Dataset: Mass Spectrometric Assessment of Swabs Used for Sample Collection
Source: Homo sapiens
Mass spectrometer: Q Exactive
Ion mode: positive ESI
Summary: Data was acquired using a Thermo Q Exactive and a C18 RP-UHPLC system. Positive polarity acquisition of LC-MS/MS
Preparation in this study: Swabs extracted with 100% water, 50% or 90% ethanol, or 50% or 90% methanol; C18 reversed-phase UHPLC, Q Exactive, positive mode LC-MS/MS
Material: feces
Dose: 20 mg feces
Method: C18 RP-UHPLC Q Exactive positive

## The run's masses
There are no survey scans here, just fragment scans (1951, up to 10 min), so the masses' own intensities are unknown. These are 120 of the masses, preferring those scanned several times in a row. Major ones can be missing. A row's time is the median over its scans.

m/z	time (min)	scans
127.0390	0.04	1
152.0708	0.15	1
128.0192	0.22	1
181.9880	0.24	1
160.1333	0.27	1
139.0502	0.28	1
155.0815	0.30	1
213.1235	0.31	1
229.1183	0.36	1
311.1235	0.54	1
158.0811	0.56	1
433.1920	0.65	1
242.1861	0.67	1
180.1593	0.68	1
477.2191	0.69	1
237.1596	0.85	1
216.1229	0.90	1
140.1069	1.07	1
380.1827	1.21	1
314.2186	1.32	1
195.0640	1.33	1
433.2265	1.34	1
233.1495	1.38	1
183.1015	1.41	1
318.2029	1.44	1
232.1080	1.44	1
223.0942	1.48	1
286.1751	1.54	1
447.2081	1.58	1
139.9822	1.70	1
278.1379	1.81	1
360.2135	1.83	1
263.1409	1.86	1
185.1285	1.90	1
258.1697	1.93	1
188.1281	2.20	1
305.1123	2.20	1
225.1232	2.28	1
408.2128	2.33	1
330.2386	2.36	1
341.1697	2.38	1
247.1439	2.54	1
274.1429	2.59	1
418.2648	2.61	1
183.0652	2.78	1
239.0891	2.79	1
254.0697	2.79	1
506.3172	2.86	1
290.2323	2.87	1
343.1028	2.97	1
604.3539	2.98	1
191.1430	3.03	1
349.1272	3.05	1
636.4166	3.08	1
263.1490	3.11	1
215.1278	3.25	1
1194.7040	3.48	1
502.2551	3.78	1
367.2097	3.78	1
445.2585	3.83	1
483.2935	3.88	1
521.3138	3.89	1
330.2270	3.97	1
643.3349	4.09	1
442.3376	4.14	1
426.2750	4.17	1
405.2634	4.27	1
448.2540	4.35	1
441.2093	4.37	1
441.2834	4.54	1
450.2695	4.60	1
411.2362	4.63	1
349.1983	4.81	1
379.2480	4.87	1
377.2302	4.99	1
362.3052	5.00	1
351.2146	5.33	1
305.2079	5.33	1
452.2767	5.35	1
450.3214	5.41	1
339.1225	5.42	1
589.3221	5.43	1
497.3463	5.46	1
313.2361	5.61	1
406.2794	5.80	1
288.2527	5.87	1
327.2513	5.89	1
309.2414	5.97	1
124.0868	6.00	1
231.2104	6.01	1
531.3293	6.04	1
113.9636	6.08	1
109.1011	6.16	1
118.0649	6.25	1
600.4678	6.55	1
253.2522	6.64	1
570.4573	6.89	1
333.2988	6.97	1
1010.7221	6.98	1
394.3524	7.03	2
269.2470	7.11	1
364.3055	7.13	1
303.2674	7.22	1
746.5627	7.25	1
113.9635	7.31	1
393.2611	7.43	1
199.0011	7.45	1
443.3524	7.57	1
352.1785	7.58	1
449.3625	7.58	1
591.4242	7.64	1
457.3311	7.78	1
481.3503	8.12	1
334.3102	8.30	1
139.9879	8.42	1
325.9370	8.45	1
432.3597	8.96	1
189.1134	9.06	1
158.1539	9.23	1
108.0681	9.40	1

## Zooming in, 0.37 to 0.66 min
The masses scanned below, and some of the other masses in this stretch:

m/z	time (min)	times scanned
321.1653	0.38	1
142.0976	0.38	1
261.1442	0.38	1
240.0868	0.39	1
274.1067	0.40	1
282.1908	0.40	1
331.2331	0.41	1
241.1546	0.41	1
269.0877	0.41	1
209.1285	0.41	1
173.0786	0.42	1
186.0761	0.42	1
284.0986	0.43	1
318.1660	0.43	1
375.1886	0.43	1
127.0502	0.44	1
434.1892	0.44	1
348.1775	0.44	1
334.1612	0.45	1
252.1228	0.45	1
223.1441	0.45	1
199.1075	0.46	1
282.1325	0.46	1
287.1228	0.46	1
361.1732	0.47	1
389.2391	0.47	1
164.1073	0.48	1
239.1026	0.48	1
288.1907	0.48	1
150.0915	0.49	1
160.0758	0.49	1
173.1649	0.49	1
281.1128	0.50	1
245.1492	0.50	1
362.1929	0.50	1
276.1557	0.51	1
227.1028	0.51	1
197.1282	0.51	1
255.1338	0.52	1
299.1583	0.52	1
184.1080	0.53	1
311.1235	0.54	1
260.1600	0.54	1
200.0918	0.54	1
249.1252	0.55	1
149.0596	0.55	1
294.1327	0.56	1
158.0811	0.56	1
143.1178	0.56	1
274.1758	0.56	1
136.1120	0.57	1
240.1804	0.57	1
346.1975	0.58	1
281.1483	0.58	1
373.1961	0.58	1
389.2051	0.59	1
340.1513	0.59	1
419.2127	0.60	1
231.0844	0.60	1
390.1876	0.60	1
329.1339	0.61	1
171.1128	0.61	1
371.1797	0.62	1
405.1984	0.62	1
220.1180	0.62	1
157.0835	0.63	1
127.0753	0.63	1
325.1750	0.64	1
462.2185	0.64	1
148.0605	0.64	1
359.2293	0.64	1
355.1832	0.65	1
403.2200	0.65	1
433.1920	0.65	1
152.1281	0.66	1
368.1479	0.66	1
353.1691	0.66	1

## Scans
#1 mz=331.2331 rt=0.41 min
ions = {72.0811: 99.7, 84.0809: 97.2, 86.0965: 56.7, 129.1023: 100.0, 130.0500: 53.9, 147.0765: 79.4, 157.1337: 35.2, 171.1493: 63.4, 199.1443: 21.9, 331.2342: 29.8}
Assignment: Likely formula C15H30N4O4 ([M+H]+, ion C15H31N4O4+).
Fragment ions: 72.0811 C4H10N+ | 84.0809 C5H10N+ | 86.0965 C5H12N+ | 129.1023 C6H13N2O+ | 130.0500 C5H8NO3+ | 147.0765 C5H11N2O3+ | 157.1337 C8H17N2O+ | 171.1493 C9H19N2O+ | 199.1443 C10H19N2O2+ | 331.2342 C15H31N4O4+ (precursor)

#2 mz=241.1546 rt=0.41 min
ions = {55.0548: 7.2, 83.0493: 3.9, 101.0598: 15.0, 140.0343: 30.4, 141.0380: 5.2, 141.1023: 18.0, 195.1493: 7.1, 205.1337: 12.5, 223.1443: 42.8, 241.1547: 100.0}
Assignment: Composition C12H21N2O3+; not identified further.
Fragment ions: 55.0548 C4H7+ | 83.0493 C5H7O+ | 101.0598 C5H9O2+ | 140.0343 C6H6NO3+ | 141.1023 C7H13N2O+ | 195.1493 C11H19N2O+ (CH2O2 lost) | 205.1337 C12H17N2O+ (2 H2O lost) | 223.1443 C12H19N2O2+ (H2O lost) | 241.1547 C12H21N2O3+ (precursor)
Candidates for C12H20N2O3 [M+H]+, with the chance of each: 17% O=C(O)CCCCN1CCCC2C(=O)NCC21 | 83% something else

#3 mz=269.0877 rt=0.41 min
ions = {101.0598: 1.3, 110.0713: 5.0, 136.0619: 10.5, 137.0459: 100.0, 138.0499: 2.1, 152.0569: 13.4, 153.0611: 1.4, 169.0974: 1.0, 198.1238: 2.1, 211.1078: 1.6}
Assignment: [M+H]+ of C10H12N4O5, probably Inosine, O=c1nc[nH]c2c1ncn2C1OC(CO)C(O)C1O.
Fragment ions: 110.0713 C5H8N3+ | 137.0459 C5H5N4O+ (*n1cnc2c(=O)nc[nH]c21)
Candidates for C10H12N4O5 [M+H]+, with the chance of each: 89% Inosine, O=c1nc[nH]c2c1ncn2C1OC(CO)C(O)C1O | 11% something else

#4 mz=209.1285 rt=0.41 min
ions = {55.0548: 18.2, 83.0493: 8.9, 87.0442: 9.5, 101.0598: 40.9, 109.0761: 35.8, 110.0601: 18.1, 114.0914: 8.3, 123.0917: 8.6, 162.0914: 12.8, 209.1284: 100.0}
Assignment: Tentative composition C11H17N2O2+.
Fragment ions: 55.0548 C4H7+ | 83.0493 C5H7O+ | 87.0442 C4H7O2+ | 101.0598 C5H9O2+ | 109.0761 C6H9N2+ | 110.0601 C6H8NO+ (C5H9NO lost) | 114.0914 C6H12NO+ (C5H5NO lost) | 123.0917 C7H11N2+ (C4H6O2 lost) | 162.0914 C10H12NO+ (CH5NO lost) | 209.1284 C11H17N2O2+ (precursor)

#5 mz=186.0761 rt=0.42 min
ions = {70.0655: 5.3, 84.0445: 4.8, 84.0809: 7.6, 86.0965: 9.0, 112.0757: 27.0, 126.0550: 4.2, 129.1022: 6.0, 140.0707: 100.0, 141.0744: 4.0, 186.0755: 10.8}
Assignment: Composition C8H12NO4+; not identified further.
Fragment ions: 70.0655 C4H8N+ | 84.0445 C4H6NO+ | 84.0809 C5H10N+ | 86.0965 C5H12N+ (C3O4 lost) | 112.0757 C6H10NO+ (C2H2O3 lost) | 126.0550 C6H8NO2+ (C2H4O2 lost) | 140.0707 C7H10NO2+ (CH2O2 lost) | 186.0755 C8H12NO4+ (precursor)

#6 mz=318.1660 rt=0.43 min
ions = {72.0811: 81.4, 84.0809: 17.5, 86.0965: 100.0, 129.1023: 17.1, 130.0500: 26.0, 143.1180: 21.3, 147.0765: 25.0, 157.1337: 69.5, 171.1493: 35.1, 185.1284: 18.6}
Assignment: Likely formula C13H23N3O6 ([M+H]+, ion C13H24N3O6+).
Fragment ions: 72.0811 C4H10N+ | 84.0809 C5H10N+ | 86.0965 C5H12N+ | 129.1023 C6H13N2O+ | 130.0500 C5H8NO3+ | 143.1180 C7H15N2O+ | 147.0765 C5H11N2O3+ | 157.1337 C8H17N2O+ | 171.1493 C9H19N2O+ | 185.1284 C9H17N2O2+

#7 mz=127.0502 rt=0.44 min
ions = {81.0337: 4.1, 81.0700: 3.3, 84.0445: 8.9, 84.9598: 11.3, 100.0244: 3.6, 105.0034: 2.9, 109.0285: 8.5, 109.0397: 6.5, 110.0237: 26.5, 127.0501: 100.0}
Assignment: Likely formula C5H6N2O2 ([M+H]+, ion C5H7N2O2+).
Fragment ions: 84.0445 C4H6NO+ (HNCO lost) | 109.0397 C5H5N2O+ (H2O lost) | 110.0237 C5H4NO2+ (NH3 lost) | 127.0501 C5H7N2O2+ (precursor)
Candidates for C5H6N2O2 [M+H]+, with the chance of each: 38% Thymine, Cc1cnc(O)nc1O | 5% 6-methyl-1H-pyrimidine-2,4-dione, Cc1cc(=O)[nH]c(=O)[nH]1 | 57% something else

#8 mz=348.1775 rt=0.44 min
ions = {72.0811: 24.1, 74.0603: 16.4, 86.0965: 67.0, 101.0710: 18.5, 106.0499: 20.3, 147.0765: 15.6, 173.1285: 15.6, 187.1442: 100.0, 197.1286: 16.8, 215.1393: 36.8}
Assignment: Likely formula C14H25N3O7 ([M+H]+, ion C14H26N3O7+). Likely class: Polypeptides.
Fragment ions: 72.0811 C4H10N+ | 74.0603 C3H8NO+ | 86.0965 C5H12N+ | 101.0710 C4H9N2O+ | 106.0499 C3H8NO3+ | 147.0765 C5H11N2O3+ | 173.1285 C8H17N2O2+ | 187.1442 C9H19N2O2+ | 197.1286 C10H17N2O2+ | 215.1393 C10H19N2O3+
Candidates for C14H25N3O7 [M+H]+, with the chance of each: 10% Ile-Thr-Asp, CCC(C)C(N)C(=O)NC(C(=O)NC(CC(=O)O)C(=O)O)C(C)O | 7% Leu-Thr-Asp, CC(C)CC(N)C(=O)NC(C(=O)NC(CC(=O)O)C(=O)O)C(C)O | 83% something else

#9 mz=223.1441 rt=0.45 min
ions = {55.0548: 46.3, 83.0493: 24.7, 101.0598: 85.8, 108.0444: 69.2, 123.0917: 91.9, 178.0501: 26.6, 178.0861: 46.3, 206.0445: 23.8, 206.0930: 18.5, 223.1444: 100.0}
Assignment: Composition C12H19N2O2+; not identified further.
Fragment ions: 55.0548 C4H7+ | 83.0493 C5H7O+ | 101.0598 C5H9O2+ | 108.0444 C6H6NO+ | 123.0917 C7H11N2+ | 178.0861 C10H12NO2+ (C2H7N lost) | 223.1444 C12H19N2O2+ (precursor)

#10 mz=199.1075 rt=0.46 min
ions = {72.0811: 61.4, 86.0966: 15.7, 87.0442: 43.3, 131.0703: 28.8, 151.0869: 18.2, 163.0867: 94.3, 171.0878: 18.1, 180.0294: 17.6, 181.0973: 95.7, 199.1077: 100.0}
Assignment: Likely formula C9H14N2O3 ([M+H]+, ion C9H15N2O3+).
Fragment ions: 72.0811 C4H10N+ | 86.0966 C5H12N+ | 87.0442 C4H7O2+ | 131.0703 C6H11O3+ (C3H4N2 lost) | 151.0869 C8H11N2O+ (CH4O2 lost) | 163.0867 C9H11N2O+ (2 H2O lost) | 181.0973 C9H13N2O2+ (H2O lost) | 199.1077 C9H15N2O3+ (precursor)
Candidates for C9H14N2O3 [M+H]+, with the chance of each: 8% 2-Methyl-3-(2',3',4'-trihydroxybutyl)pyrazine, Cc1nccnc1CC(O)C(O)CO | 4% 4-(6-methylpyrazin-2-yl)butane-1,2,3-triol, Cc1cncc(CC(O)C(O)CO)n1 | 88% something else

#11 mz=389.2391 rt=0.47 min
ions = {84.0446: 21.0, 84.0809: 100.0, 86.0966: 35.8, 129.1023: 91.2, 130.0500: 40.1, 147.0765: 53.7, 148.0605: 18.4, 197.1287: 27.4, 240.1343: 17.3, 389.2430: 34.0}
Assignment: [M+H]+ of C17H32N4O6; a weak lead is Lys-Glu-Ile, CCC(C)C(NC(=O)C(CCC(=O)O)NC(=O)C(N)CCCCN)C(=O)O or something close to it.
Fragment ions: 84.0446 C4H6NO+ | 84.0809 C5H10N+ | 86.0966 C5H12N+ | 129.1023 C6H13N2O+ | 130.0500 C5H8NO3+ | 147.0765 C5H11N2O3+ | 148.0605 C5H10NO4+ | 197.1287 C10H17N2O2+ | 240.1343 C11H18N3O3+ | 389.2430 C17H33N4O6+ (precursor)

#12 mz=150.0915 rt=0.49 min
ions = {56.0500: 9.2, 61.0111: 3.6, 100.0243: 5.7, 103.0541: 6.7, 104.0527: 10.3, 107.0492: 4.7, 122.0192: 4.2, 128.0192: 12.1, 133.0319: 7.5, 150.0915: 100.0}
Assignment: Tentative composition C9H12NO+. This spectrum alone may not be enough to confirm it.

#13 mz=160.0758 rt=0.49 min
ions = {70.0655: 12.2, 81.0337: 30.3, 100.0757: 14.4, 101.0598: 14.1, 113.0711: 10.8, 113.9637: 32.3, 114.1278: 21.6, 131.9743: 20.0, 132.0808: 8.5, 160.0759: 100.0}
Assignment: Tentative composition C10H10NO+.

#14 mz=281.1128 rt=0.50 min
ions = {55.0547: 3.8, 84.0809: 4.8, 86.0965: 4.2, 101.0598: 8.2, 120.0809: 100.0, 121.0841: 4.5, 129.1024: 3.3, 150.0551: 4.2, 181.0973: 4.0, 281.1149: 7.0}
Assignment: [M+H]+ of C13H16N2O5; a weak lead is H-phe-asp-oh, NC(Cc1ccccc1)C(=O)NC(CC(=O)O)C(=O)O or something close to it.
Fragment ions: 84.0809 C5H10N+ | 86.0965 C5H12N+ | 101.0598 C5H9O2+ | 120.0809 C8H10N+ | 150.0551 C8H8NO2+ | 281.1149 C13H17N2O5+ (precursor)

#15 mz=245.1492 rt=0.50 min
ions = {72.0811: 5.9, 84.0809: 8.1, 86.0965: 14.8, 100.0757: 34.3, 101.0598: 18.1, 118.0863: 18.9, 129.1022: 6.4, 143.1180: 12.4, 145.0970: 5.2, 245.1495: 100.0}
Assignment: Tentative composition C11H21N2O4+. This scan alone may not settle the call.
Fragment ions: 72.0811 C4H10N+ | 84.0809 C5H10N+ | 86.0965 C5H12N+ | 100.0757 C5H10NO+ | 101.0598 C5H9O2+ | 118.0863 C5H12NO2+ | 129.1022 C6H13N2O+ | 143.1180 C7H15N2O+ | 145.0970 C6H13N2O2+ | 245.1495 C11H21N2O4+ (precursor)

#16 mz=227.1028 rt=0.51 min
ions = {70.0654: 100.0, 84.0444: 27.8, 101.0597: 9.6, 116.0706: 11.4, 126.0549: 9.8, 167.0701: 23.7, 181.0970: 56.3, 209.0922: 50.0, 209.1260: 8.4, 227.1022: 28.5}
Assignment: Likely Cyclo(Pro-Glu), O=C(O)CCC1NC(=O)C2CCCN2C1=O or a close isomer (C10H14N2O4, [M+H]+). Likely class: Carboxylic acids and derivatives.
Fragment ions: 70.0654 C4H8N+ | 84.0444 C4H6NO+ | 101.0597 C5H9O2+ | 116.0706 C5H10NO2+ | 126.0549 C6H8NO2+ | 167.0701 C9H11O3+ (CH4N2O lost) | 181.0970 C9H13N2O2+ (CH2O2 lost) | 209.0922 C10H13N2O3+ (H2O lost) | 227.1022 C10H15N2O4+ (precursor)

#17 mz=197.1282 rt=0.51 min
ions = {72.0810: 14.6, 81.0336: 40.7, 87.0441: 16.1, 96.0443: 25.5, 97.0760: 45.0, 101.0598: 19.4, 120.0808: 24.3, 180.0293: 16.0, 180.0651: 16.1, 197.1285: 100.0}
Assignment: Tentative composition C10H17N2O2+.
Fragment ions: 72.0810 C4H10N+ | 81.0336 C5H5O+ | 87.0441 C4H7O2+ | 96.0443 C5H6NO+ | 97.0760 C5H9N2+ | 101.0598 C5H9O2+ (C5H8N2 lost) | 120.0808 C8H10N+ (C2H7NO2 lost) | 197.1285 C10H17N2O2+ (precursor)

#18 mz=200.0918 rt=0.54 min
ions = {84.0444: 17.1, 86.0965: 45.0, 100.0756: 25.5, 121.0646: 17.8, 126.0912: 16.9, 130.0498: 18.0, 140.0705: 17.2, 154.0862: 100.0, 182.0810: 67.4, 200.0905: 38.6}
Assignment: Likely formula C9H13NO4 ([M+H]+, ion C9H14NO4+). This scan alone may not settle the call.
Fragment ions: 84.0444 C4H6NO+ | 86.0965 C5H12N+ | 100.0756 C5H10NO+ | 121.0646 C8H9O+ (CH5NO3 lost) | 126.0912 C7H12NO+ (C2H2O3 lost) | 130.0498 C5H8NO3+ (C4H6O lost) | 140.0705 C7H10NO2+ (C2H4O2 lost) | 154.0862 C8H12NO2+ (CH2O2 lost) | 182.0810 C9H12NO3+ (H2O lost) | 200.0905 C9H14NO4+ (precursor)
Candidates for C9H13NO4 [M+H]+, with the chance of each: 19% 1-butanoyl-5-oxopyrrolidine-2-carboxylic acid, CCCC(=O)N1C(=O)CCC1C(=O)O | 5% 1-(2-methylpropanoyl)-5-oxopyrrolidine-2-carboxylic acid, CC(C)C(=O)N1C(=O)CCC1C(=O)O | 3% O=C1CCC(C(=O)OCC=CCO)N1 (in silico) | 73% something else

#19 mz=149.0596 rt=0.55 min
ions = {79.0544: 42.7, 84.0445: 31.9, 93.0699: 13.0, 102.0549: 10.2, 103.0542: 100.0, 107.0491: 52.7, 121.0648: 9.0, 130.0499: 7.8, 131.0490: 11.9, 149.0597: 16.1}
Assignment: Likely formula C9H8O2 ([M+H]+, ion C9H9O2+).
Fragment ions: 79.0544 C6H7+ (C3H2O2 lost) | 93.0699 C7H9+ (C2O2 lost) | 103.0542 C8H7+ (CH2O2 lost) | 107.0491 C7H7O+ (C2H2O lost) | 121.0648 C8H9O+ (CO lost) | 131.0490 C9H7O+ (H2O lost) | 149.0597 C9H9O2+ (precursor)

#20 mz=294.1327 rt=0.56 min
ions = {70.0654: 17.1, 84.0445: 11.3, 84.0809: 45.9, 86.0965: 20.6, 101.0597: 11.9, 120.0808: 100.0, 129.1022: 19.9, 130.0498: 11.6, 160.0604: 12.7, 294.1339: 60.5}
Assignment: Tentative formulas, best first: C15H20NO5+ 0.87. If right, neutral C15H19NO5, [M+H]+. If C15H20NO5+: peaks explained: 160.0604 C6H10NO4+, 130.0498 C5H8NO3+, 120.0808 C8H10N+, 101.0597 C5H9O2+, 86.0965 C5H12N+, 84.0809 C5H10N+, 84.0445 C4H6NO+, 70.0654 C4H8N+. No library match.

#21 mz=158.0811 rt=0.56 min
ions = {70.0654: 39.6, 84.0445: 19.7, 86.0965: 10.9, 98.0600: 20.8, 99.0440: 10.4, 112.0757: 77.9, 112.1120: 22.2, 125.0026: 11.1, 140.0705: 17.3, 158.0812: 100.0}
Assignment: Likely formula C7H11NO3 ([M+H]+, ion C7H12NO3+).
Fragment ions: 70.0654 C4H8N+ (C3H4O3 lost) | 84.0445 C4H6NO+ (C3H6O2 lost) | 86.0965 C5H12N+ (C2O3 lost) | 98.0600 C5H8NO+ (C2H4O2 lost) | 99.0440 C5H7O2+ (C2H5NO lost) | 112.0757 C6H10NO+ (CH2O2 lost) | 140.0705 C7H10NO2+ (H2O lost) | 158.0812 C7H12NO3+ (precursor)
Candidates for C7H11NO3 [M+H]+, with the chance of each: 6% N-acetylproline, CC(=O)N1CCCC1C(=O)O | 4% 2-acetamidopent-2-enoic acid, CCC=C(NC(C)=O)C(=O)O | 90% something else

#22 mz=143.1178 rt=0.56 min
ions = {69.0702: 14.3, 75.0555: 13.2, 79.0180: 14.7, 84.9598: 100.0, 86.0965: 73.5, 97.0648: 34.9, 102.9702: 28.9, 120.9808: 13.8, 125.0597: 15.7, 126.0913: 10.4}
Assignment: Tentative composition C7H15N2O+. Some main peaks are unassigned, so the spectrum may be mixed.

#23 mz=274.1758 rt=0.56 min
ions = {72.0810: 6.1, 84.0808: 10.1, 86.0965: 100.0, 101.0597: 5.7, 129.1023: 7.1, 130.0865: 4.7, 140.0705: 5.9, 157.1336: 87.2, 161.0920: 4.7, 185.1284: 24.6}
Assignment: Likely formula C12H23N3O4 ([M+H]+, ion C12H24N3O4+).
Fragment ions: 72.0810 C4H10N+ | 84.0808 C5H10N+ | 86.0965 C5H12N+ | 101.0597 C5H9O2+ | 129.1023 C6H13N2O+ | 130.0865 C6H12NO2+ | 140.0705 C7H10NO2+ | 157.1336 C8H17N2O+ | 161.0920 C6H13N2O3+ | 185.1284 C9H17N2O2+ (C3H7NO2 lost)
Candidates for C12H23N3O4 [M+H]+, with the chance of each: 15% Ile-Ala-Ala, CCC(C)C(N)C(=O)NC(C)C(=O)NC(C)C(=O)O | 11% Leu-Ala-Ala, CC(C)CC(N)C(=O)NC(C)C(=O)NC(C)C(=O)O | 74% something else

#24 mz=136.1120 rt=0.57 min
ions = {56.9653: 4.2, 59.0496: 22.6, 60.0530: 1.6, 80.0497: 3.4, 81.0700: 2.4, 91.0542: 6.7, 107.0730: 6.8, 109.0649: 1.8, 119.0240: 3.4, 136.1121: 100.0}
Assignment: Tentative composition C9H14N+. This spectrum alone may not be enough to confirm it.

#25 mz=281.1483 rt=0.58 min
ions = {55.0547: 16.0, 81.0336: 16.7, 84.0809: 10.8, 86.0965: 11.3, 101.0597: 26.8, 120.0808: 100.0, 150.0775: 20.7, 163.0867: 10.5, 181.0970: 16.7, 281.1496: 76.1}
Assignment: Likely formula C14H20N2O4 ([M+H]+, ion C14H21N2O4+). This scan alone may not settle the call.
Fragment ions: 55.0547 C4H7+ | 81.0336 C5H5O+ | 84.0809 C5H10N+ | 86.0965 C5H12N+ | 101.0597 C5H9O2+ | 120.0808 C8H10N+ | 163.0867 C9H11N2O+ | 181.0970 C9H13N2O2+ | 281.1496 C14H21N2O4+ (precursor)
Candidates for C14H20N2O4 [M+H]+, with the chance of each: 14% Val-Tyr, CC(C)C(N)C(=O)NC(Cc1ccc(O)cc1)C(=O)O | 4% Tyrosyl-Valine, CC(C)C(NC(=O)C(N)Cc1ccc(O)cc1)C(=O)O | 82% something else

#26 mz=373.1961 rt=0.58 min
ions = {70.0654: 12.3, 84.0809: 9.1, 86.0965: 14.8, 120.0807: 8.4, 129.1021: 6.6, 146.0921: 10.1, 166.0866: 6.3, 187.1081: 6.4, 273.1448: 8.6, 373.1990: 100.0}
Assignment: Small ions: 146.0921 C5H12N3O2+, 120.0807 C8H10N+, 86.0965 C5H12N+, 84.0809 C5H10N+, 70.0654 C4H8N+. No confident formula. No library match.

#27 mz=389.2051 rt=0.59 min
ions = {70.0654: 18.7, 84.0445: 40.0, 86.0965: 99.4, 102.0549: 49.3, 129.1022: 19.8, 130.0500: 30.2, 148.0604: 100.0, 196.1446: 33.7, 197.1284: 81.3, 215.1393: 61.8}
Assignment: Likely formula C16H28N4O7 ([M+H]+, ion C16H29N4O7+).
Fragment ions: 70.0654 C4H8N+ | 84.0445 C4H6NO+ | 86.0965 C5H12N+ | 102.0549 C4H8NO2+ | 129.1022 C6H13N2O+ | 130.0500 C5H8NO3+ | 148.0604 C5H10NO4+ | 196.1446 C10H18N3O+ | 197.1284 C10H17N2O2+ | 215.1393 C10H19N2O3+

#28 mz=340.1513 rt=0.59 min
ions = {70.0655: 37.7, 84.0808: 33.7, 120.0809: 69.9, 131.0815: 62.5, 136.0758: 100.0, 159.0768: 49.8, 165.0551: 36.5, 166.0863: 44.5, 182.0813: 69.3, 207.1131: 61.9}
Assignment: Likely formula C15H21N3O6 ([M+H]+, ion C15H22N3O6+).
Fragment ions: 70.0655 C4H8N+ | 84.0808 C5H10N+ | 120.0809 C8H10N+ | 131.0815 C5H11N2O2+ | 136.0758 C8H10NO+ | 159.0768 C6H11N2O3+ | 165.0551 C9H9O3+ | 166.0863 C9H12NO2+ | 182.0813 C9H12NO3+ | 207.1131 C11H15N2O2+
Candidates for C15H21N3O6 [M+H]+, with the chance of each: 15% Ser-Ala-Tyr, CC(NC(=O)C(N)CO)C(=O)NC(Cc1ccc(O)cc1)C(=O)O | 85% something else

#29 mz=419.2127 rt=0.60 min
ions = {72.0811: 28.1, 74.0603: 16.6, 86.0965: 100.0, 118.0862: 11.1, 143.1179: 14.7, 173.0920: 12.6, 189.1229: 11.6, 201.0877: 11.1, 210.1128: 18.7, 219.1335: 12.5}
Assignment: Likely formula C17H30N4O8 ([M+H]+, ion C17H31N4O8+).
Fragment ions: 72.0811 C4H10N+ | 74.0603 C3H8NO+ | 86.0965 C5H12N+ | 118.0862 C5H12NO2+ | 143.1179 C7H15N2O+ | 173.0920 C7H13N2O3+ | 189.1229 C8H17N2O3+ | 201.0877 C8H13N2O4+ | 210.1128 C11H16NO3+ | 219.1335 C9H19N2O4+

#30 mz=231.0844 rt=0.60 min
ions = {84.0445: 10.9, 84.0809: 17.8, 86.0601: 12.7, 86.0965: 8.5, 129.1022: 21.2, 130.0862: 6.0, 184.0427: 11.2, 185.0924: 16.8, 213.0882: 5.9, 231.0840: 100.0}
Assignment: Small ions: 86.0601 C4H8NO+, 84.0809 C5H10N+, 84.0445 C4H6NO+. No confident formula. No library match.

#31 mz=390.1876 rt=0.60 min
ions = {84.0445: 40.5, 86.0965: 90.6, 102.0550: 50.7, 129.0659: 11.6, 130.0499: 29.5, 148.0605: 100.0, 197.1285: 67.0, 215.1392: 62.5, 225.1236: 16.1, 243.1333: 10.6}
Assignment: [M+H]+ of C16H27N3O8; a weak lead is Glu-Leu-Glu, CC(C)CC(NC(=O)C(N)CCC(=O)O)C(=O)NC(CCC(=O)O)C(=O)O or something close to it.
Fragment ions: 84.0445 C4H6NO+ | 86.0965 C5H12N+ | 102.0550 C4H8NO2+ | 129.0659 C5H9N2O2+ | 130.0499 C5H8NO3+ | 148.0605 C5H10NO4+ | 197.1285 C10H17N2O2+ | 215.1392 C10H19N2O3+ | 225.1236 C11H17N2O3+ | 243.1333 C11H19N2O4+

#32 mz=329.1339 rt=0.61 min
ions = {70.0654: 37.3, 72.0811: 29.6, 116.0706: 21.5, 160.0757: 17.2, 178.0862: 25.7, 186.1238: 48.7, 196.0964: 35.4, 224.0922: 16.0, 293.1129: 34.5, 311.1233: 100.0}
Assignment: Likely formula C14H20N2O7 ([M+H]+, ion C14H21N2O7+).
Fragment ions: 70.0654 C4H8N+ | 72.0811 C4H10N+ | 116.0706 C5H10NO2+ | 160.0757 C10H10NO+ | 178.0862 C10H12NO2+ | 196.0964 C10H14NO3+ | 224.0922 C11H14NO4+ | 293.1129 C14H17N2O5+ (2 H2O lost) | 311.1233 C14H19N2O6+ (H2O lost)

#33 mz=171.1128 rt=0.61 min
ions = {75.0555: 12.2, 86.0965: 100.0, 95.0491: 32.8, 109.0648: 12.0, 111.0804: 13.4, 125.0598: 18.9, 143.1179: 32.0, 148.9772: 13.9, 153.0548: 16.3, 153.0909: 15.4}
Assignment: Likely formula C8H14N2O2 ([M+H]+, ion C8H15N2O2+).
Fragment ions: 75.0555 C2H7N2O+ (C6H8O lost) | 86.0965 C5H12N+ (C3H3NO2 lost) | 95.0491 C6H7O+ (C2H8N2O lost) | 109.0648 C7H9O+ (CH6N2O lost) | 111.0804 C7H11O+ (CH4N2O lost) | 125.0598 C7H9O2+ (CH6N2 lost) | 143.1179 C7H15N2O+ (CO lost)

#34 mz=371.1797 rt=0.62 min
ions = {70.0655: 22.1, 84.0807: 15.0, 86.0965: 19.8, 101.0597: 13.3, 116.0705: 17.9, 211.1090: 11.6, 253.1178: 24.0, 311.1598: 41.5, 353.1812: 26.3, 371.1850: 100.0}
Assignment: Neutral losses: C2H4O2 to 311.1598. Small ions: 116.0705 C5H10NO2+, 86.0965 C5H12N+, 84.0807 C5H10N+, 70.0655 C4H8N+. No confident formula. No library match.

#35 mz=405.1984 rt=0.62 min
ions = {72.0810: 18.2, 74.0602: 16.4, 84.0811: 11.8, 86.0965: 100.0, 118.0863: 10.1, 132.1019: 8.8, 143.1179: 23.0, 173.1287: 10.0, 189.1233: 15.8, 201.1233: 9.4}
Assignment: Likely formula C16H28N4O8 ([M+H]+, ion C16H29N4O8+).
Fragment ions: 72.0810 C4H10N+ | 74.0602 C3H8NO+ | 84.0811 C5H10N+ | 86.0965 C5H12N+ | 118.0863 C5H12NO2+ | 132.1019 C6H14NO2+ | 143.1179 C7H15N2O+ | 173.1287 C8H17N2O2+ | 189.1233 C8H17N2O3+ | 201.1233 C9H17N2O3+

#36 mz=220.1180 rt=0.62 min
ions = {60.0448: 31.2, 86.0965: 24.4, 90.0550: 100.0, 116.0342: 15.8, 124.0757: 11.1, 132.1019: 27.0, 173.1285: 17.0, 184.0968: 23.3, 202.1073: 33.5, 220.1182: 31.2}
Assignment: Tentative: pantothenic acid (C9H17NO5, [M+H]+), CC(C)(CO)C(O)C(=O)NCCC(=O)O, or a close isomer.
Fragment ions: 86.0965 C5H12N+ | 90.0550 C3H8NO2+ | 116.0342 C4H6NO3+ | 124.0757 C7H10NO+ | 184.0968 C9H14NO3+ (2 H2O lost) | 202.1073 C9H16NO4+ (H2O lost) | 220.1182 C9H18NO5+ (precursor)

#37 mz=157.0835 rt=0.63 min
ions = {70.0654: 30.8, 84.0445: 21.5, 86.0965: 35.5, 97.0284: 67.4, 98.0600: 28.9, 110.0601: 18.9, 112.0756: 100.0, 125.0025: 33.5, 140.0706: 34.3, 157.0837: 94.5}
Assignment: Small ions: 84.0445 C4H6NO+. No confident formula. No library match.

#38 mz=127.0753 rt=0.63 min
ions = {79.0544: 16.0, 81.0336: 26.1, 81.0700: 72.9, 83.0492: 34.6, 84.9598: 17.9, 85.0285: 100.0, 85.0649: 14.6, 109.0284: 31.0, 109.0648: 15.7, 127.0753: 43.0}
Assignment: Likely formula C7H10O2 ([M+H]+, ion C7H11O2+).
Fragment ions: 79.0544 C6H7+ (CH4O2 lost) | 81.0336 C5H5O+ (C2H6O lost) | 81.0700 C6H9+ (CH2O2 lost) | 83.0492 C5H7O+ (C2H4O lost) | 85.0285 C4H5O2+ (C3H6 lost) | 85.0649 C5H9O+ (C2H2O lost) | 109.0648 C7H9O+ (H2O lost) | 127.0753 C7H11O2+ (precursor)
Candidates for C7H10O2 [M+H]+, with the chance of each: 8% 2-oxohept-3-enal, CCCC=CC(=O)C=O | 6% 5-propylfuran-3-one, CCCC1=CC(=O)CO1 | 4% 2-propylbut-2-enedial, CCCC(C=O)=CC=O | 4% 4-oxohept-2-enal, CCCC(=O)C=CC=O | 78% something else

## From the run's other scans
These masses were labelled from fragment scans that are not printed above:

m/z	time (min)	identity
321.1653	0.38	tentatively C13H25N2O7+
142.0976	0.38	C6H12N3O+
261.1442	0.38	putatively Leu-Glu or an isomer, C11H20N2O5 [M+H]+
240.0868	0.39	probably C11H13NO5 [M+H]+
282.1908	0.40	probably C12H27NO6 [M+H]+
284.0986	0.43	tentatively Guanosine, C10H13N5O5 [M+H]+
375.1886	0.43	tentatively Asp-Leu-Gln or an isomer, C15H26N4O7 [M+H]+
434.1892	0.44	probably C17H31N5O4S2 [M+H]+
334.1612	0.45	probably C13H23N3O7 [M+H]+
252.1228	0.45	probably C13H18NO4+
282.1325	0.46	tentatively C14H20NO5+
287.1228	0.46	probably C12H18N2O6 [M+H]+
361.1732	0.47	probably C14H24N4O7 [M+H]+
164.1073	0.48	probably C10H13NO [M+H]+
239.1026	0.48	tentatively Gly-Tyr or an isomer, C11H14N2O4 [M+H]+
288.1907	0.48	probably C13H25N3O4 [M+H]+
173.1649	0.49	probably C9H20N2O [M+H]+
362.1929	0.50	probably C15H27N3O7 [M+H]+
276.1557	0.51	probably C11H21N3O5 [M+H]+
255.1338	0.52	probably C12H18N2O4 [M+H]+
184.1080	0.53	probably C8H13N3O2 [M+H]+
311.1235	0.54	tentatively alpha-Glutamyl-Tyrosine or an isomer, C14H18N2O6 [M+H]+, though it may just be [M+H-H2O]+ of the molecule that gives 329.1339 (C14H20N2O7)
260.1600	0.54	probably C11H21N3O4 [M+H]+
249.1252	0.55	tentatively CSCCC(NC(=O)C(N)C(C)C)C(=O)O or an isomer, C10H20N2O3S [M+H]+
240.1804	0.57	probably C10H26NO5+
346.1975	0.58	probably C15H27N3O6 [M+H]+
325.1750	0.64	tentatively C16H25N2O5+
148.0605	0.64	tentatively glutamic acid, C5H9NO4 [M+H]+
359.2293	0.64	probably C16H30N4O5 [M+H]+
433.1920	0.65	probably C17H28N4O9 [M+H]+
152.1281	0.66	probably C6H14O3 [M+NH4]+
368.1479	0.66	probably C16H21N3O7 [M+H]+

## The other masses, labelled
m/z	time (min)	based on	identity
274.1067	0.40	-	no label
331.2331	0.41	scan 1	probably C15H30N4O4 [M+H]+
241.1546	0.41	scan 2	C12H21N2O3+
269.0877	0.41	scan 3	likely Inosine, C10H12N4O5 [M+H]+
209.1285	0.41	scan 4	tentatively C11H17N2O2+
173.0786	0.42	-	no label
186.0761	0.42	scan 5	C8H12NO4+
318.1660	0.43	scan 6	probably C13H23N3O6 [M+H]+
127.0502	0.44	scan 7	probably C5H6N2O2 [M+H]+
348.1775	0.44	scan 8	probably C14H25N3O7 [M+H]+
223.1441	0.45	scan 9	C12H19N2O2+
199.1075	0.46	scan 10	probably C9H14N2O3 [M+H]+
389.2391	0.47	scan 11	tentatively Lys-Glu-Ile or an isomer, C17H32N4O6 [M+H]+
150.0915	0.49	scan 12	tentatively C9H12NO+
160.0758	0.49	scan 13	tentatively C10H10NO+
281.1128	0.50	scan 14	tentatively H-phe-asp-oh or an isomer, C13H16N2O5 [M+H]+
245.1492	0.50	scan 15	tentatively C11H21N2O4+
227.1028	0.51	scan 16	likely Cyclo(Pro-Glu) or an isomer, C10H14N2O4 [M+H]+
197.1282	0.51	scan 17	tentatively C10H17N2O2+
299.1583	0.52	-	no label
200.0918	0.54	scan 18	probably C9H13NO4 [M+H]+
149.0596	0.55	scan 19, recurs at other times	probably C9H8O2 [M+H]+ (perhaps background, or a peak's tail)
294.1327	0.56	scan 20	no label
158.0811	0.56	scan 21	probably C7H11NO3 [M+H]+
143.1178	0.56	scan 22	tentatively C7H15N2O+ (the spectrum may be mixed)
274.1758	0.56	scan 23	probably C12H23N3O4 [M+H]+
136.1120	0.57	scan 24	tentatively C9H14N+
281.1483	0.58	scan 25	probably C14H20N2O4 [M+H]+
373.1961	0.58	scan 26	no label
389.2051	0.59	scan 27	probably C16H28N4O7 [M+H]+
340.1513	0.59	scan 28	probably C15H21N3O6 [M+H]+
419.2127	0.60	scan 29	probably C17H30N4O8 [M+H]+
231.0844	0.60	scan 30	no label
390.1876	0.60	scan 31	tentatively Glu-Leu-Glu or an isomer, C16H27N3O8 [M+H]+
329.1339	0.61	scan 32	probably C14H20N2O7 [M+H]+
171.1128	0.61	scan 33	probably C8H14N2O2 [M+H]+
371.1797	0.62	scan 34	no label
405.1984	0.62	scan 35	probably C16H28N4O8 [M+H]+
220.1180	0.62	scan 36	tentatively pantothenic acid or an isomer, C9H17NO5 [M+H]+
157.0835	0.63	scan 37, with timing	probably [M+Na]+ of the molecule that gives 152.1281 (C6H14O3)
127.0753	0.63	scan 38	probably C7H10O2 [M+H]+
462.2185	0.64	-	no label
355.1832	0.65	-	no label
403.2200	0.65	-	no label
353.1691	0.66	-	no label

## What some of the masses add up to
- At 0.66 min, 2 masses probably come from one molecule, C6H14O3: 152.1281 [M+NH4]+ and 157.0835 [M+Na]+.